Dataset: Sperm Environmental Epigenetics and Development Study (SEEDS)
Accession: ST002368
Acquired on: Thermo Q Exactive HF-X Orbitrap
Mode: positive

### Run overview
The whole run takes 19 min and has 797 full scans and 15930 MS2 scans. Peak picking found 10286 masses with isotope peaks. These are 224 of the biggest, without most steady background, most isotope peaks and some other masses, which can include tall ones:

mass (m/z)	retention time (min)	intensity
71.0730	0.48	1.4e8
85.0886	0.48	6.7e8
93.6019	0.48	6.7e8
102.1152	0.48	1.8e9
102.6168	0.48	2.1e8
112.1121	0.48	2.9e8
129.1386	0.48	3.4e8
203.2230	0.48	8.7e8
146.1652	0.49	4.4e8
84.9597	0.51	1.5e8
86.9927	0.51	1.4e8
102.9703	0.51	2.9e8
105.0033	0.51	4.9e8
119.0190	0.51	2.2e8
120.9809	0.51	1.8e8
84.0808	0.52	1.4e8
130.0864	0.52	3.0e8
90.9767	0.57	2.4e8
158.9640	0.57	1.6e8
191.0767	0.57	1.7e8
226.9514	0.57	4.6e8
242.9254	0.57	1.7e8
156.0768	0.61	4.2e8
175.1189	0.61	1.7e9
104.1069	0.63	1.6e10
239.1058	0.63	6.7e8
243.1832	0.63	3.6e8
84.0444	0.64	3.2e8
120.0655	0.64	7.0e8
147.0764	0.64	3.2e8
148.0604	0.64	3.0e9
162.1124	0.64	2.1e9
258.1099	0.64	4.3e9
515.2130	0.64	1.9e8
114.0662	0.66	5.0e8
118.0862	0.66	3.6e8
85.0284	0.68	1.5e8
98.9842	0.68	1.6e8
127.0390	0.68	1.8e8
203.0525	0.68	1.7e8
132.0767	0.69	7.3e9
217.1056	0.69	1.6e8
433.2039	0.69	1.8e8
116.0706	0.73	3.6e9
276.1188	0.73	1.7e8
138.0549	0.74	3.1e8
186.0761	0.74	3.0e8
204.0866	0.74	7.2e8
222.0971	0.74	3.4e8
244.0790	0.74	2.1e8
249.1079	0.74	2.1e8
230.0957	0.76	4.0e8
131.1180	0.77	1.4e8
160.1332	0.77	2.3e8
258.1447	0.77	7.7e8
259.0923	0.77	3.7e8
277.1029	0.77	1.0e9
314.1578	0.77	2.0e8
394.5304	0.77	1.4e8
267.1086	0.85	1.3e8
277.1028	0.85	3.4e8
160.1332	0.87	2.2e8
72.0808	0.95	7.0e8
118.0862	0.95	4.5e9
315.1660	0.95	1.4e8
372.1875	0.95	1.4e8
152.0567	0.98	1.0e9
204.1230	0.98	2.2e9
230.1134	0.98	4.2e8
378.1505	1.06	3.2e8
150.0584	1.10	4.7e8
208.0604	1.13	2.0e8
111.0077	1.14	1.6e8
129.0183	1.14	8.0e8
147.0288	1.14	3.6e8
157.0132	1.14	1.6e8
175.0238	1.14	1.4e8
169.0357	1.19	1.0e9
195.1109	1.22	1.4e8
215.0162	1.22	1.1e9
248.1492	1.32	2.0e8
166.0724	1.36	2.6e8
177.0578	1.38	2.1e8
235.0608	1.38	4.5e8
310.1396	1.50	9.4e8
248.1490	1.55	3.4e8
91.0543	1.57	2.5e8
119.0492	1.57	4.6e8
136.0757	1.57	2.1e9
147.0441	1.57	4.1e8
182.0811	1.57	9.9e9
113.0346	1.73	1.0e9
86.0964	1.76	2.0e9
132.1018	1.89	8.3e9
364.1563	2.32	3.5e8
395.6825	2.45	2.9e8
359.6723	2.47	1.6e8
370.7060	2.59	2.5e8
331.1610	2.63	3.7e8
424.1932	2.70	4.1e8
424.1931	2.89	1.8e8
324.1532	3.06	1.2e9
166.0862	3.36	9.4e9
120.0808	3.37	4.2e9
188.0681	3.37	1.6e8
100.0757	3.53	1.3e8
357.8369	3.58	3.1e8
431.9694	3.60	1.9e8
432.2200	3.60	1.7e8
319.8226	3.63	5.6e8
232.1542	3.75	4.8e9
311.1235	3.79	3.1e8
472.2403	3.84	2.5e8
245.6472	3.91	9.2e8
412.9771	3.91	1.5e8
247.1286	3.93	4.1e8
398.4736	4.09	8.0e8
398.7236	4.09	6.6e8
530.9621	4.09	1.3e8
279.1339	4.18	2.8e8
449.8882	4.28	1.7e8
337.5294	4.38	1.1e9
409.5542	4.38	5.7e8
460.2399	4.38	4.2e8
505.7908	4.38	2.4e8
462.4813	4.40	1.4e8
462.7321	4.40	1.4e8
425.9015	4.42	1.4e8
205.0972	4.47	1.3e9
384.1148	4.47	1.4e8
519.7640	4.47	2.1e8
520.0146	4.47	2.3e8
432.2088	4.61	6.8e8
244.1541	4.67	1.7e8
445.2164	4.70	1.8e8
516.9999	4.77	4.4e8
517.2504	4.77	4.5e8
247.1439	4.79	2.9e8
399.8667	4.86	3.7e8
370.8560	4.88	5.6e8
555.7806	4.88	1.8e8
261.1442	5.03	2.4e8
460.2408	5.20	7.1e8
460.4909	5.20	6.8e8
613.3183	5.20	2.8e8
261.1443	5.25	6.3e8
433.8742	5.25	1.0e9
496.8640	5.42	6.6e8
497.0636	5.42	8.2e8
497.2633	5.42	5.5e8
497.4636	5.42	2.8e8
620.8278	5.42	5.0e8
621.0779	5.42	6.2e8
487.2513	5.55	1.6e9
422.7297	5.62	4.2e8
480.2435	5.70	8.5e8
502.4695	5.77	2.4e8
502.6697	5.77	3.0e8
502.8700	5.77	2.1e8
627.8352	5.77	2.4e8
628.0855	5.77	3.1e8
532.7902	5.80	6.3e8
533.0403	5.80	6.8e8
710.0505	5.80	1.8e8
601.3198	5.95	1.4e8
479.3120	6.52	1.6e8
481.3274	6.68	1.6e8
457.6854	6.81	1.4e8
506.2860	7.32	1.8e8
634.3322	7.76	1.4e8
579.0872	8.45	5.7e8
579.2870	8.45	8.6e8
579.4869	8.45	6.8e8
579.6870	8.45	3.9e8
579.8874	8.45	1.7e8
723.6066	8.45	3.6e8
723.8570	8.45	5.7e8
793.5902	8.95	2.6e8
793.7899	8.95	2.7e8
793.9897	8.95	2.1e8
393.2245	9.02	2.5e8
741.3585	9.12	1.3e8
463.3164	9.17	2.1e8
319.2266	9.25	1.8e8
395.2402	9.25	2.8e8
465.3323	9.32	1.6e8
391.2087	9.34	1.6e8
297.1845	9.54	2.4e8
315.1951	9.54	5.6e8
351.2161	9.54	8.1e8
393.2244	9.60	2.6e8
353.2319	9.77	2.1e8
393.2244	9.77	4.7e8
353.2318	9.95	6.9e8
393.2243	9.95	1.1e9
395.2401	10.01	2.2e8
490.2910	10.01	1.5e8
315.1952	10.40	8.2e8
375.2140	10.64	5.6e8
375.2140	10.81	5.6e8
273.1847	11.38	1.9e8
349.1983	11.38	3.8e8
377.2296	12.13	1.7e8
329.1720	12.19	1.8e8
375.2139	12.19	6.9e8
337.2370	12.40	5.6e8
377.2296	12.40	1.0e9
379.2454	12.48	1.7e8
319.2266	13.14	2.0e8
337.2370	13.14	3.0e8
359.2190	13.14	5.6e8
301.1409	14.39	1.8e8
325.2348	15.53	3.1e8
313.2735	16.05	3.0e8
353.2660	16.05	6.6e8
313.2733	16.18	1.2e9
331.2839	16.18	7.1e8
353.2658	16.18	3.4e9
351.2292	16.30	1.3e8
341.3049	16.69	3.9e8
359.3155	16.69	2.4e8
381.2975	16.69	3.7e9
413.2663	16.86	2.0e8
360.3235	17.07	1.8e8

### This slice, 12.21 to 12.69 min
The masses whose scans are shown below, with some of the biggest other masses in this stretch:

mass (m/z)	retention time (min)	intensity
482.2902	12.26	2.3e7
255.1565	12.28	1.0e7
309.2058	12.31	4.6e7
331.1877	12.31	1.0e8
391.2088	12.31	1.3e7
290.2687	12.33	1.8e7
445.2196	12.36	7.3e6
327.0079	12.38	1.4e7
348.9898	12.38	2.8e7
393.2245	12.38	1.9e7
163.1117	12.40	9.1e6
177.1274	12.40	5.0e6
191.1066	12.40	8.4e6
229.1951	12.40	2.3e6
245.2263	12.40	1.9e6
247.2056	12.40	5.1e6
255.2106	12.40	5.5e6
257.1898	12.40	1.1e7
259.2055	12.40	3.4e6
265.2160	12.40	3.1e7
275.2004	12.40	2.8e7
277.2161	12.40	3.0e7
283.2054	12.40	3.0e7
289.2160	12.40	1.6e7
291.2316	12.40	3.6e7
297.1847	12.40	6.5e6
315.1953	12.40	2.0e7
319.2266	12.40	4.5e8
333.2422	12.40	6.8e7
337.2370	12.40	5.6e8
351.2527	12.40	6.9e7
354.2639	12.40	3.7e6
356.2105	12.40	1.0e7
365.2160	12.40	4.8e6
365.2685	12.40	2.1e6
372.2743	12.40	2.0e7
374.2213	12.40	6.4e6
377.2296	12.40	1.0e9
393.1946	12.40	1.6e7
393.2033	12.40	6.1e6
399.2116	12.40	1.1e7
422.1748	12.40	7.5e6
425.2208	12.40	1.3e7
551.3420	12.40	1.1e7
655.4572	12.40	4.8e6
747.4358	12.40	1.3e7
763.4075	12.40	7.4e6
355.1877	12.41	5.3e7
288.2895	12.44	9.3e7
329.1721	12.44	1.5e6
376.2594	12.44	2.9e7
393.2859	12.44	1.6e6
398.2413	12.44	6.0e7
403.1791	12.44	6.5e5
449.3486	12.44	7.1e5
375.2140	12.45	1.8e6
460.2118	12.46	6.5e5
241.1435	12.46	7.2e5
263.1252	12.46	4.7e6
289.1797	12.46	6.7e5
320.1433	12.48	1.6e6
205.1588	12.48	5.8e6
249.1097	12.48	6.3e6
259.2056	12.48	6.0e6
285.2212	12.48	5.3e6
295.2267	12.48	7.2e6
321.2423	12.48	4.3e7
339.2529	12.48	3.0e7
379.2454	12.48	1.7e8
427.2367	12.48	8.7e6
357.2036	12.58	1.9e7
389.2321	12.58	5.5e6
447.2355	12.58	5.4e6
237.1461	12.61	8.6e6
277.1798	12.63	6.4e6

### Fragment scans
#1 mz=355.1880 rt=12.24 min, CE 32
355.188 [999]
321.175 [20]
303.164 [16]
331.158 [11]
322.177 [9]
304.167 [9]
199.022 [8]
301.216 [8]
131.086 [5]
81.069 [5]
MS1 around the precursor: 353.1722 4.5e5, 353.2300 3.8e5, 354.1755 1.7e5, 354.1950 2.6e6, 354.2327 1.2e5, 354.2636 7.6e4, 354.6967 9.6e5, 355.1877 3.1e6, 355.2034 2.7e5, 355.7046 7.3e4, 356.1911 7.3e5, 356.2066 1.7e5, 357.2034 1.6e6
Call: Tentative composition C20H28NaO4+. A better scan would help confirm this.

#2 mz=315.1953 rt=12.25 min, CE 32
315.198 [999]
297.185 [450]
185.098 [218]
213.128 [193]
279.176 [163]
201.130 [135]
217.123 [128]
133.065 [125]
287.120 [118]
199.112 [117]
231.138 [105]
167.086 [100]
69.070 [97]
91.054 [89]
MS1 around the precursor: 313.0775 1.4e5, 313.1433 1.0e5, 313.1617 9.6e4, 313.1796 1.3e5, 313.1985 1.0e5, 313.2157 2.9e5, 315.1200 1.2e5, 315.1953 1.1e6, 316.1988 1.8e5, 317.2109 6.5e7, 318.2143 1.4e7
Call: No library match. No confident formula. Precursor loses H2O to 297.185. Small ions: 91.054 C7H7+, 69.070 C5H9+. Possible markers: 91.054 (benzyl or tropylium).

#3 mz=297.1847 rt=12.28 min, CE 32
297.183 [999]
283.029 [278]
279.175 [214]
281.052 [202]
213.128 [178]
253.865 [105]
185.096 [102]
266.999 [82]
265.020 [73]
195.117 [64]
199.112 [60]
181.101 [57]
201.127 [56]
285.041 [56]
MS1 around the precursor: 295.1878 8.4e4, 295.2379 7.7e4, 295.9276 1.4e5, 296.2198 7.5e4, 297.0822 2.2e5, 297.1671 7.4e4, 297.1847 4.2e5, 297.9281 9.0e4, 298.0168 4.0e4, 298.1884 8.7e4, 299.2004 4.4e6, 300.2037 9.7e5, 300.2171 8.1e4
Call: Tentative composition C20H25O2+. A better scan would help confirm this.

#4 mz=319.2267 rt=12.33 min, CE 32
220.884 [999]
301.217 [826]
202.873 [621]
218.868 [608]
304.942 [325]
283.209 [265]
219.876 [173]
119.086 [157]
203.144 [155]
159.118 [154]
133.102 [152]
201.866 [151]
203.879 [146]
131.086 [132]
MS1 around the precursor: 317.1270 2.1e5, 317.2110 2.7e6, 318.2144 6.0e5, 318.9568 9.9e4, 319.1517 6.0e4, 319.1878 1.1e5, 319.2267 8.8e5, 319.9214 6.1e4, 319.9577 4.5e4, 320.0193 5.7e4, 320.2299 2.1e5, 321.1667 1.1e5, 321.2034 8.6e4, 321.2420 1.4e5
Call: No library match. No confident formula. Precursor loses H2O to 301.217. Small ions: 159.118 C12H15+, 133.102 C10H13+, 119.086 C9H11+.

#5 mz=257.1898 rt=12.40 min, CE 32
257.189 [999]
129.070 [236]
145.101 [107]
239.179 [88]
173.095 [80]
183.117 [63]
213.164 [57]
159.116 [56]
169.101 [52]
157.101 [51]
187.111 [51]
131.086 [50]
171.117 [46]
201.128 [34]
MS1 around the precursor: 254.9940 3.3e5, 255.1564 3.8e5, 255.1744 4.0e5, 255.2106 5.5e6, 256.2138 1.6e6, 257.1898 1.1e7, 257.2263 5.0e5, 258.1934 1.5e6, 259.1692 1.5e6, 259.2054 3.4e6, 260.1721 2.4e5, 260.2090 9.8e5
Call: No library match. Ranked ion formulas (unconfirmed): C18H25O+ 0.95. Assuming C18H25O+: assigned product ions: 239.179 C18H23+, 213.164 C16H21+, 201.128 C14H17O+, 183.117 C14H15+, 173.095 C12H13O+, 171.117 C13H15+, 169.101 C13H13+, 159.116 C12H15+, 157.101 C12H13+, 145.101 C11H13+, 131.086 C10H11+, 129.070 C10H9+. Precursor loses H2O to 239.179, C4H8 to 201.128.

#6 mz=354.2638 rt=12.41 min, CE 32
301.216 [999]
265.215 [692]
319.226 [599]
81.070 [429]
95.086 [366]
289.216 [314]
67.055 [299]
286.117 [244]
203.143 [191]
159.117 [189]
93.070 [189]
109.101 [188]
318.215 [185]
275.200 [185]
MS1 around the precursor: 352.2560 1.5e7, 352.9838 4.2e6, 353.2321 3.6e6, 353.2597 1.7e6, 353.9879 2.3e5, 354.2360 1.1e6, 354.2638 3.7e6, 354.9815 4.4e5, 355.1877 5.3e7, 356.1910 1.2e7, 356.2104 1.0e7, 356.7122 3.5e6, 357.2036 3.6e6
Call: Tentatively Prostaglandin A1, CCCCCC(O)C=CC1C=CC(=O)C1CCCCCCC(=O)O (C20H32O4, [M+NH4]+).
Structure candidates for C20H32O4 [M+NH4]+, most likely first: Prostaglandin A1, CCCCCC(O)C=CC1C=CC(=O)C1CCCCCCC(=O)O, p=58% | Bicyclo Prostaglandin E1, CCCCC1C(=O)CCC2C(CCCCCCC(=O)O)C(=O)CC12, p=23% | CCCCCCC#CC1C(O)CC(=O)C1CCCCCCC(=O)O, p=6% | CCCCCC1=CCC2C(CC(=O)C2CCCCCCC(=O)O)O1, p=4% | none of these, p=9%
Annotated peaks: 319.226 C20H31O3+ loss of H2O + NH3 | 301.216 C20H29O2+ loss of 2 H2O + NH3 | 289.216 C19H29O2+ | 275.200 C18H27O2+ | 265.215 C17H29O2+ loss of C3H7NO2 | 159.117 C12H15+ | 109.101 C8H13+ | 95.086 C7H11+ | 93.070 C7H9+ | 81.070 C6H9+ | 67.055 C5H7+

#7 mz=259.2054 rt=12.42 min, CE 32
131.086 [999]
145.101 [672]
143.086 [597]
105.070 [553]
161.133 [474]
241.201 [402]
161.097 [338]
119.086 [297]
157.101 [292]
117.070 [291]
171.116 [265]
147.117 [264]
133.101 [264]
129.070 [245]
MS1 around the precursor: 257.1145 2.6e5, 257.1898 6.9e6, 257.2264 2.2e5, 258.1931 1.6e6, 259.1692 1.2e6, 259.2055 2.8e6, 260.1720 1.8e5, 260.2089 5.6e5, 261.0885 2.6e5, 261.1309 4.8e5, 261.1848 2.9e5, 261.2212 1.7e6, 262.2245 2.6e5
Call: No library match. Ranked ion formulas (unconfirmed): C18H27O+ 0.87. Assuming C18H27O+: peaks explained: 171.116 C13H15+, 161.133 C12H17+, 161.097 C11H13O+, 157.101 C12H13+, 147.117 C11H15+, 145.101 C11H13+, 143.086 C11H11+, 133.101 C10H13+, 131.086 C10H11+, 129.070 C10H9+, 119.086 C9H11+, 117.070 C9H9+, 105.070 C8H9+.

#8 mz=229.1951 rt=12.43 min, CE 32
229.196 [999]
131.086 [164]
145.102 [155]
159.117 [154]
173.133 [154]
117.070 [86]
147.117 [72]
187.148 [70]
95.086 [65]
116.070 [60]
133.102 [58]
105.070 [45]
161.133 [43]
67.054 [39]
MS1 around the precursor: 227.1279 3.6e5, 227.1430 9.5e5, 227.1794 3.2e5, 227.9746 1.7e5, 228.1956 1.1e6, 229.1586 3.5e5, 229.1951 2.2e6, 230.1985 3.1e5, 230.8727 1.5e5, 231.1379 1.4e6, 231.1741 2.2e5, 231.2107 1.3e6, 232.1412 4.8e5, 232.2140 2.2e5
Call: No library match. No confident formula. Precursor loses C3H6 to 187.148, C4H8 to 173.133, C5H8 to 161.133. Small ions: 173.133 C13H17+, 161.133 C12H17+, 159.117 C12H15+, 147.117 C11H15+, 145.102 C11H13+, 133.102 C10H13+, 131.086 C10H11+, 117.070 C9H9+, 105.070 C8H9+, 95.086 C7H11+, 67.054 C5H7+.

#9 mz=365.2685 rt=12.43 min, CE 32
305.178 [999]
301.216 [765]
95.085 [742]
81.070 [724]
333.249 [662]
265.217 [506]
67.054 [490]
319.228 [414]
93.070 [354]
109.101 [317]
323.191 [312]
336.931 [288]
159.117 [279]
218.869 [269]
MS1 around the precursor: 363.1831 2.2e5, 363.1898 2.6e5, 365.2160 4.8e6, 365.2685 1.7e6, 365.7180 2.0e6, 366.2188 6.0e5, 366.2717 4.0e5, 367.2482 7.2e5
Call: The ion is C22H37O4+. The spectrum may be mixed.
Annotated peaks: 319.228 C20H31O3+ loss of C2H6O | 301.216 C20H29O2+ | 265.217 C17H29O2+ | 159.117 C12H15+ | 109.101 C8H13+ | 95.085 C7H11+ | 93.070 C7H9+ | 81.070 C6H9+ | 67.054 C5H7+

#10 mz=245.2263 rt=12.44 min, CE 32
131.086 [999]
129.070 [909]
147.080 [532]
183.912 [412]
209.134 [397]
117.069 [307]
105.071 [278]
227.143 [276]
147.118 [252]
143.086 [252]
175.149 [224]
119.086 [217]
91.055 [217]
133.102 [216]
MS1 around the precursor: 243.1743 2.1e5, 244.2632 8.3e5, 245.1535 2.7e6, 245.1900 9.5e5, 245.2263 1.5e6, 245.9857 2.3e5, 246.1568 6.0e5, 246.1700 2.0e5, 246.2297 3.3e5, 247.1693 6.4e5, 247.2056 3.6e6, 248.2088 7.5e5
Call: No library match. No confident formula. Small ions: 133.102 C10H13+, 131.086 C10H11+, 119.086 C9H11+, 117.069 C9H9+, 91.055 C7H7+. Possible markers: 91.055 (benzyl or tropylium). The spectrum may be mixed.

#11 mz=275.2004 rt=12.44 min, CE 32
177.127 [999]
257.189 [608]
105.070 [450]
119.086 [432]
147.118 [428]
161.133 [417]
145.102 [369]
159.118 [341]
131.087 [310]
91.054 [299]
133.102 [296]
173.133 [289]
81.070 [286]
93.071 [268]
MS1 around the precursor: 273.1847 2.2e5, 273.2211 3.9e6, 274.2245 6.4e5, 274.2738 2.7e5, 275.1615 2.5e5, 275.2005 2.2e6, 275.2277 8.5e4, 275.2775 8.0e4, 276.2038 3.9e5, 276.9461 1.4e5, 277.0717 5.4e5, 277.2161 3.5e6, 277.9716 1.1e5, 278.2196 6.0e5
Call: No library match. No confident formula. Small ions: 145.102 C11H13+, 133.102 C10H13+, 119.086 C9H11+, 105.070 C8H9+, 93.071 C7H9+, 91.054 C7H7+, 81.070 C6H9+. Possible markers: 91.054 (benzyl or tropylium).

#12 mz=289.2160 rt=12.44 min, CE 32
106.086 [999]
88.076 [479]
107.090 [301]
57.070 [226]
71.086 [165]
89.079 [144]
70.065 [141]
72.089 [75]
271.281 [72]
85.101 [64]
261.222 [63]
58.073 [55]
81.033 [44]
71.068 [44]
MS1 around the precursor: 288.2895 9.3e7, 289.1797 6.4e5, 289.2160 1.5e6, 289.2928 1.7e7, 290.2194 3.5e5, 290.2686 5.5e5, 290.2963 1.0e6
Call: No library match. No confident formula. Small ions: 88.076 C4H10NO+, 85.101 C6H13+, 71.086 C5H11+, 70.065 C4H8N+, 57.070 C4H9+. The spectrum may be mixed.

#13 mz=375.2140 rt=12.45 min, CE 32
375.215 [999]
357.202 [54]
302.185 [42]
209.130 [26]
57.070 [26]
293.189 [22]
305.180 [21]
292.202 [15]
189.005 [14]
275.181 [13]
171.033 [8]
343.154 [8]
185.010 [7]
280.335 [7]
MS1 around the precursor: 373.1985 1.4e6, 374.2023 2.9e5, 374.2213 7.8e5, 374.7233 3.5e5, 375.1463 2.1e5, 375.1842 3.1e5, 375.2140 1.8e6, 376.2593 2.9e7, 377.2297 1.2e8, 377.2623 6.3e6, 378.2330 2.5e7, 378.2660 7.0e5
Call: The ion is C20H32NaO5+.

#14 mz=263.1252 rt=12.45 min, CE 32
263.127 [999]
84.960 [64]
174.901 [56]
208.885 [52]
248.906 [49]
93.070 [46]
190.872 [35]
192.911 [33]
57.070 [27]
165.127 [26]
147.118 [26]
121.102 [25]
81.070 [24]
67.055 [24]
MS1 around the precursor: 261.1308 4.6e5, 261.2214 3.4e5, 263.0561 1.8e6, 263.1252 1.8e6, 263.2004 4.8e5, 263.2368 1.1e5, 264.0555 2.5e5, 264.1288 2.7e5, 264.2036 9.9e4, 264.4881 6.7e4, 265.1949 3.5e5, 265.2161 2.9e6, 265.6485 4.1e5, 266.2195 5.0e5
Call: Reads as inorganic or metal-containing ion. A better scan would help confirm this. The spectrum may be mixed.

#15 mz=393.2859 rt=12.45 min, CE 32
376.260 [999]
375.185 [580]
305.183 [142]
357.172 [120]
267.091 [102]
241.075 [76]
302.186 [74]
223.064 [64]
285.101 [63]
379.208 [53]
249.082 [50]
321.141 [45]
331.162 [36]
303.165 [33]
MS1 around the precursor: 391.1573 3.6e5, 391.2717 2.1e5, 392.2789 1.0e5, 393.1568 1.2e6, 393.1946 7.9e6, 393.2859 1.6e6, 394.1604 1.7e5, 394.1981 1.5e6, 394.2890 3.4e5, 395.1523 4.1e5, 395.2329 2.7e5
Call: Tentatively CC(C)(C)C(=O)Nc1cc(NC(=O)C(C)(C)C)cc(NC(=O)C(C)(C)C)c1 (C21H33N3O3, [M+NH4]+). A better scan would help confirm this. The spectrum may be mixed.
Structure candidates for C21H33N3O3 [M+NH4]+, most likely first: CC(C)(C)C(=O)Nc1cc(NC(=O)C(C)(C)C)cc(NC(=O)C(C)(C)C)c1, p=61% | N-[3,5-bis(2-methylbutanoylamino)phenyl]-2-methylbutanamide, CCC(C)C(=O)Nc1cc(NC(=O)C(C)CC)cc(NC(=O)C(C)CC)c1, p=4% | none of these, p=35%
Annotated peaks: 376.260 C21H34N3O3+ loss of NH3

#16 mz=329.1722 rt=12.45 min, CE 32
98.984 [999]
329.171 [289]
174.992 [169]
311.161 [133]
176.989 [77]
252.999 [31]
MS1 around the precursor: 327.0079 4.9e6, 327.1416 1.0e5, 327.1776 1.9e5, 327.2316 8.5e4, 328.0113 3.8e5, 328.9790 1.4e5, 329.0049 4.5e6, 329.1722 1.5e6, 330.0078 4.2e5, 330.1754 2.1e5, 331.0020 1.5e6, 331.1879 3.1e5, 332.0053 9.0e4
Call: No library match. Ranked ion formulas (unconfirmed): C13H30O7P+ 0.65; C18H26NaO4+ 0.14. Top candidate: [M+H]+ of C13H29O7P. Assuming C13H30O7P+: fragment formulas: 311.161 C13H28O6P+, 98.984 H4O4P+. The spectrum may be mixed.

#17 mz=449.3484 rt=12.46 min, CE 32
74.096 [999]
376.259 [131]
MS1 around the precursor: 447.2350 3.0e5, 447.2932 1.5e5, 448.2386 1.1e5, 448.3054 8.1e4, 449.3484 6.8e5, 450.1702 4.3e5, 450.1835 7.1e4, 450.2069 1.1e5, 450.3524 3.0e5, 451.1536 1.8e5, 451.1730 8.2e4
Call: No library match. Ranked ion formulas (unconfirmed): C25H45N4O3+ 0.79. Top candidate: [M+H]+ of C25H44N4O3. Assuming C25H45N4O3+: assigned product ions: 376.259 C21H34N3O3+, 74.096 C4H12N+.

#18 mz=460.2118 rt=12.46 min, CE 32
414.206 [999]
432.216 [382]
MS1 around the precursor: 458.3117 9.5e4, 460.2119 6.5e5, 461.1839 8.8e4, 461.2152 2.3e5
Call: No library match. Ranked ion formulas (unconfirmed): C28H30NO5+ 0.90. Top candidate: [M+H]+ of C28H29NO5. Assuming C28H30NO5+: assigned ions: 432.216 C27H30NO4+, 414.206 C27H28NO3+. Precursor loses CO to 432.216, CH2O2 to 414.206.

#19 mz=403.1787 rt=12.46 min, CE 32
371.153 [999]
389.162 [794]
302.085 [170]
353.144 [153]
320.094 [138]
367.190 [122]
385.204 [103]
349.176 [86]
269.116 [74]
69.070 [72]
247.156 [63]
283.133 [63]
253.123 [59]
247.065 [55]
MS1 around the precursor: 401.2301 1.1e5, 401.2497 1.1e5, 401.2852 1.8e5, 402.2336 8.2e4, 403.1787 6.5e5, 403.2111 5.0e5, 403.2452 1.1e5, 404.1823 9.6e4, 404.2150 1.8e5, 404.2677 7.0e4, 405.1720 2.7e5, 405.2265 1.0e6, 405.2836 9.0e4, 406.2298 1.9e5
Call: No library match. No confident formula. Precursor loses CH4O to 371.153. Small ions: 69.070 C5H9+.

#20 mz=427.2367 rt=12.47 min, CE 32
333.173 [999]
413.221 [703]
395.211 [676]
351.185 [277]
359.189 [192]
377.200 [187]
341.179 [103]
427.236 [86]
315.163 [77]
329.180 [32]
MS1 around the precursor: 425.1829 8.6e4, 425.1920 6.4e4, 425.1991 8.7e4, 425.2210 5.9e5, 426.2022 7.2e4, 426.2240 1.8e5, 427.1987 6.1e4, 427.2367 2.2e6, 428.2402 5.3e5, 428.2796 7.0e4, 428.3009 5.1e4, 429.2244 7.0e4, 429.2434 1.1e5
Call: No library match. Ranked ion formulas (unconfirmed): C19H41O6P2+ 0.83. Top candidate: [M+H]+ of C19H40O6P2. Assuming C19H41O6P2+: assigned product ions: 413.221 C18H39O6P2+, 395.211 C18H37O5P2+, 377.200 C18H35O4P2+, 359.189 C18H33O3P2+, 351.185 C16H33O4P2+, 333.173 C16H31O3P2+. Precursor loses CH4O to 395.211.

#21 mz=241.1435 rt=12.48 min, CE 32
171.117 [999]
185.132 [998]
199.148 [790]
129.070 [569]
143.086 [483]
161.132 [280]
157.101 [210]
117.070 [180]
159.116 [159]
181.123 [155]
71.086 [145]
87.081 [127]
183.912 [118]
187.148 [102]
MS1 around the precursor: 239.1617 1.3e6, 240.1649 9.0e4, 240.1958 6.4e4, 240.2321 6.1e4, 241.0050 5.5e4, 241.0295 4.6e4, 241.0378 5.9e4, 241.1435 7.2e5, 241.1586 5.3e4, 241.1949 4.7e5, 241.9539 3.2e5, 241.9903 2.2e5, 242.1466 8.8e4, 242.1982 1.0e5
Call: Tentative composition C13H21O4+. This spectrum alone may not be enough to confirm it.

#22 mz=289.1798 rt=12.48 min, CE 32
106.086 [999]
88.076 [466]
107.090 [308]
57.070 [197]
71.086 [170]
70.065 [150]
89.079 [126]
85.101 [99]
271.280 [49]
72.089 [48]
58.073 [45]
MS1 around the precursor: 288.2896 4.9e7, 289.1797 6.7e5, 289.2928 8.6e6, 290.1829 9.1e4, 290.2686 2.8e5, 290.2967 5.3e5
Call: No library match. No confident formula. Small ions: 88.076 C4H10NO+, 85.101 C6H13+, 71.086 C5H11+, 70.065 C4H8N+, 57.070 C4H9+. Possible markers: 70.065 (proline immonium). The spectrum may be mixed.

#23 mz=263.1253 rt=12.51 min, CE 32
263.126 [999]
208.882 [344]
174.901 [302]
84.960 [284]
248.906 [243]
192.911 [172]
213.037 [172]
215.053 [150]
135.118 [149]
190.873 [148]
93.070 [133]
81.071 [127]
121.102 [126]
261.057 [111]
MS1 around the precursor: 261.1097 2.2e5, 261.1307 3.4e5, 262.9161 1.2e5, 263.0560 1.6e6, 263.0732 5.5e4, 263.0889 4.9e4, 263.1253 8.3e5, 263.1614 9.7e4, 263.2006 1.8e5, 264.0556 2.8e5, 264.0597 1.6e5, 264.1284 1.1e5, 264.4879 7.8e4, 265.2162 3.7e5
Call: Tentative composition C13H20NaO4+. The spectrum may be mixed.

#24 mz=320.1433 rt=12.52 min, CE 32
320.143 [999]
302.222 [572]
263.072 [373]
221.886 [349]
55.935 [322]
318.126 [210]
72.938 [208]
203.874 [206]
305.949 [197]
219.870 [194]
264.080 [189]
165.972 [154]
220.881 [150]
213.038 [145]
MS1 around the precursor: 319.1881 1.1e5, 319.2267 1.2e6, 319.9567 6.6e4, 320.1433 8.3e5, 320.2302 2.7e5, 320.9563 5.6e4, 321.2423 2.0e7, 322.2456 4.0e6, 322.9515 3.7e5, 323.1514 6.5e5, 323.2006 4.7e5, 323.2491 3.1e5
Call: Likely iron adduct ion: FeC14H31NOCl+.

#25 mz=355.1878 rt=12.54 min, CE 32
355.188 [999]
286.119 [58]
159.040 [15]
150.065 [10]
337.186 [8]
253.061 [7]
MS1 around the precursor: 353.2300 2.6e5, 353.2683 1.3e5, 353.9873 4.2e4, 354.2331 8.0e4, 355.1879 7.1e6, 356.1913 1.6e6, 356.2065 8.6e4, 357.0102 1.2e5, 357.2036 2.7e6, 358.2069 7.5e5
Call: Tentative composition C20H28NaO4+. A better scan would help confirm this.

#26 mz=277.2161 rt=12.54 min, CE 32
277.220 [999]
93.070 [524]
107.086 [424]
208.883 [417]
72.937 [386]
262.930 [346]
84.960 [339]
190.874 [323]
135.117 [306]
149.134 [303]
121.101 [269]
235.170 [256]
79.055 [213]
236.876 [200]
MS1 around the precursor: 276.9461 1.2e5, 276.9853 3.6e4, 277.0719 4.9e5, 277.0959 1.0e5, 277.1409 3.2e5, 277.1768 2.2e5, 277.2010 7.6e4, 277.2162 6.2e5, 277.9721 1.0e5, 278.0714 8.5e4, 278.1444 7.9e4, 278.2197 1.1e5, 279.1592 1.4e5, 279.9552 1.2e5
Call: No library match. No confident formula. Precursor loses C3H6 to 235.170. Small ions: 135.117 C10H15+, 121.101 C9H13+, 107.086 C8H11+, 93.070 C7H9+, 79.055 C6H7+. The spectrum may be mixed.

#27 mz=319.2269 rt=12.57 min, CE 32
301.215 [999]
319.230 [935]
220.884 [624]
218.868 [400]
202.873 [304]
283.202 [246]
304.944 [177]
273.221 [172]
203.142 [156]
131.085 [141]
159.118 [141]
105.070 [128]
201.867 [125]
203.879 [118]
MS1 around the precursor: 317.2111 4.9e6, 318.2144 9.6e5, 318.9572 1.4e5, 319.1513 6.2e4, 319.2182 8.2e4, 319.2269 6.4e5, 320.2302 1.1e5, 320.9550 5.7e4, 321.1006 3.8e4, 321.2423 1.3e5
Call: Elutes with scan 6, and together they fit one molecule, C20H32O4, as [M+NH4]+ there and [M+H-H2O]+ here. From this scan alone: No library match. No confident formula. Precursor loses CH2O2 to 273.221. Small ions: 159.118 C12H15+, 131.085 C10H11+, 105.070 C8H9+.

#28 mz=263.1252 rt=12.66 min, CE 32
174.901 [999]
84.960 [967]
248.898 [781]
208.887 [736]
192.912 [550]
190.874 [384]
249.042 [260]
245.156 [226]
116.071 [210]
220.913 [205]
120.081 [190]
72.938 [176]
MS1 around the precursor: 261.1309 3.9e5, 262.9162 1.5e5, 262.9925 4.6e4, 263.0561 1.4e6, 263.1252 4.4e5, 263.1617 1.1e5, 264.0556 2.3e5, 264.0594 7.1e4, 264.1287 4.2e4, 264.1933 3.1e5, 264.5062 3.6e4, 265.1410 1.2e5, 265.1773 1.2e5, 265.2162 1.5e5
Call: Reads as inorganic or metal-containing ion. The spectrum may be mixed.

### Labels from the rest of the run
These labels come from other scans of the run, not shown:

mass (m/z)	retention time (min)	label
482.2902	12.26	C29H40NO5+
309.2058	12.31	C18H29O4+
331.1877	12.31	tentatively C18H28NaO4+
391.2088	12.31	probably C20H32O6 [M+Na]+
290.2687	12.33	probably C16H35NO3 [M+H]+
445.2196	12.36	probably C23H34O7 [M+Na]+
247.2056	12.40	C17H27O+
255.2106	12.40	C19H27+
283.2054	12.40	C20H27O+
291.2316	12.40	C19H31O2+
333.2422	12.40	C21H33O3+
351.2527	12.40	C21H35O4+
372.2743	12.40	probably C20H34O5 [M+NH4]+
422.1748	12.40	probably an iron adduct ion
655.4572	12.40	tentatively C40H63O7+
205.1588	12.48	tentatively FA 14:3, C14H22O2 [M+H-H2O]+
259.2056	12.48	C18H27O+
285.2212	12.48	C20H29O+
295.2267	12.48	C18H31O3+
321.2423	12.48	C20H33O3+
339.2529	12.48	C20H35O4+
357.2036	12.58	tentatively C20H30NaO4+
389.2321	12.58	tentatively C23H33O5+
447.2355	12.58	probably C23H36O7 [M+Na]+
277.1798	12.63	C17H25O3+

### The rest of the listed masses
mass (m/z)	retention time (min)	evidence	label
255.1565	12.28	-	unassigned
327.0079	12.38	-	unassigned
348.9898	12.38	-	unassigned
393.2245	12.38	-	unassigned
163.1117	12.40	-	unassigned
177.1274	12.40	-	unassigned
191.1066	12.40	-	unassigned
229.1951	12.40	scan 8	unassigned
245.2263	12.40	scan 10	unassigned
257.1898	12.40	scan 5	unassigned
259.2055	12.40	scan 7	unassigned
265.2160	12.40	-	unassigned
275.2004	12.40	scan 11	unassigned
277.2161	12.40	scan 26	unassigned
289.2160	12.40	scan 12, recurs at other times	unassigned (perhaps background, or a peak's tail)
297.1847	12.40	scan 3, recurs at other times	tentatively C20H25O2+ (perhaps background, or a peak's tail)
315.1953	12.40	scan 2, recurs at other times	unassigned (perhaps background, or a peak's tail)
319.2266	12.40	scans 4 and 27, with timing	probably [M+H-H2O]+ of the molecule that gives 354.2639 (tentatively Prostaglandin A1)
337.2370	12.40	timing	probably [M+H]+ of the molecule that gives 354.2639 (tentatively Prostaglandin A1)
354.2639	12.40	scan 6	tentatively Prostaglandin A1, C20H32O4 [M+NH4]+
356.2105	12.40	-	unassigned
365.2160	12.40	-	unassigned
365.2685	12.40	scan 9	C22H37O4+ (the spectrum may be mixed)
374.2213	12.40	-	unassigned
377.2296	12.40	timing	probably [M+Na]+ of the molecule that gives 372.2743 (C20H34O5)
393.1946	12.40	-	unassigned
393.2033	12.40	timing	probably [M+K]+ of the molecule that gives 372.2743 (C20H34O5)
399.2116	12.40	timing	probably [M+2Na-H]+ of the molecule that gives 372.2743 (C20H34O5)
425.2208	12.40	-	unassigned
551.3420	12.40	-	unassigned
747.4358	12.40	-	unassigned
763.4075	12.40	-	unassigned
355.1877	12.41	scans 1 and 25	tentatively C20H28NaO4+
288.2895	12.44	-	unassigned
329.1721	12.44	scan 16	unassigned
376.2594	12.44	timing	probably [M+H]+ of the molecule that gives 393.2859 (C21H33N3O3), usually a lab contaminant
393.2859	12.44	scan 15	tentatively CC(C)(C)C(=O)Nc1cc(NC(=O)C(C)(C)C)cc(NC(=O)C(C)(C)C)c1, C21H33N3O3 [M+NH4]+ (the spectrum may be mixed), usually a lab contaminant
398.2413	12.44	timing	probably [M+Na]+ of the molecule that gives 393.2859 (C21H33N3O3), usually a lab contaminant
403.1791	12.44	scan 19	unassigned
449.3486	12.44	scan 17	unassigned
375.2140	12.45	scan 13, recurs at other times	probably C20H32NaO5+ (perhaps background, or a peak's tail)
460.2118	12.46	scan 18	unassigned
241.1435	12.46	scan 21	tentatively C13H21O4+
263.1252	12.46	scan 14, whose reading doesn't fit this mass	unassigned
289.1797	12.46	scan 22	unassigned
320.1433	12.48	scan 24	probably an iron adduct ion
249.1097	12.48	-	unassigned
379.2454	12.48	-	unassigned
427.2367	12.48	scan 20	unassigned
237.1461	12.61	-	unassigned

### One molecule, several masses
- At 12.40 min, 3 masses probably come from one molecule, tentatively Prostaglandin A1 (C20H32O4): 354.2639 [M+NH4]+, 337.2370 [M+H]+ and 319.2266 [M+H-H2O]+.
- At 12.40 min, 4 masses probably come from one molecule, C20H34O5: 372.2743 [M+NH4]+, 377.2296 [M+Na]+, 393.2033 [M+K]+ and 399.2116 [M+2Na-H]+.
- At 12.44 min, 3 masses probably come from one molecule, tentatively CC(C)(C)C(=O)Nc1cc(NC(=O)C(C)(C)C)cc(NC(=O)C(C)(C)C)c1 (C21H33N3O3), usually a lab contaminant: 393.2859 [M+NH4]+, 376.2594 [M+H]+ and 398.2413 [M+Na]+.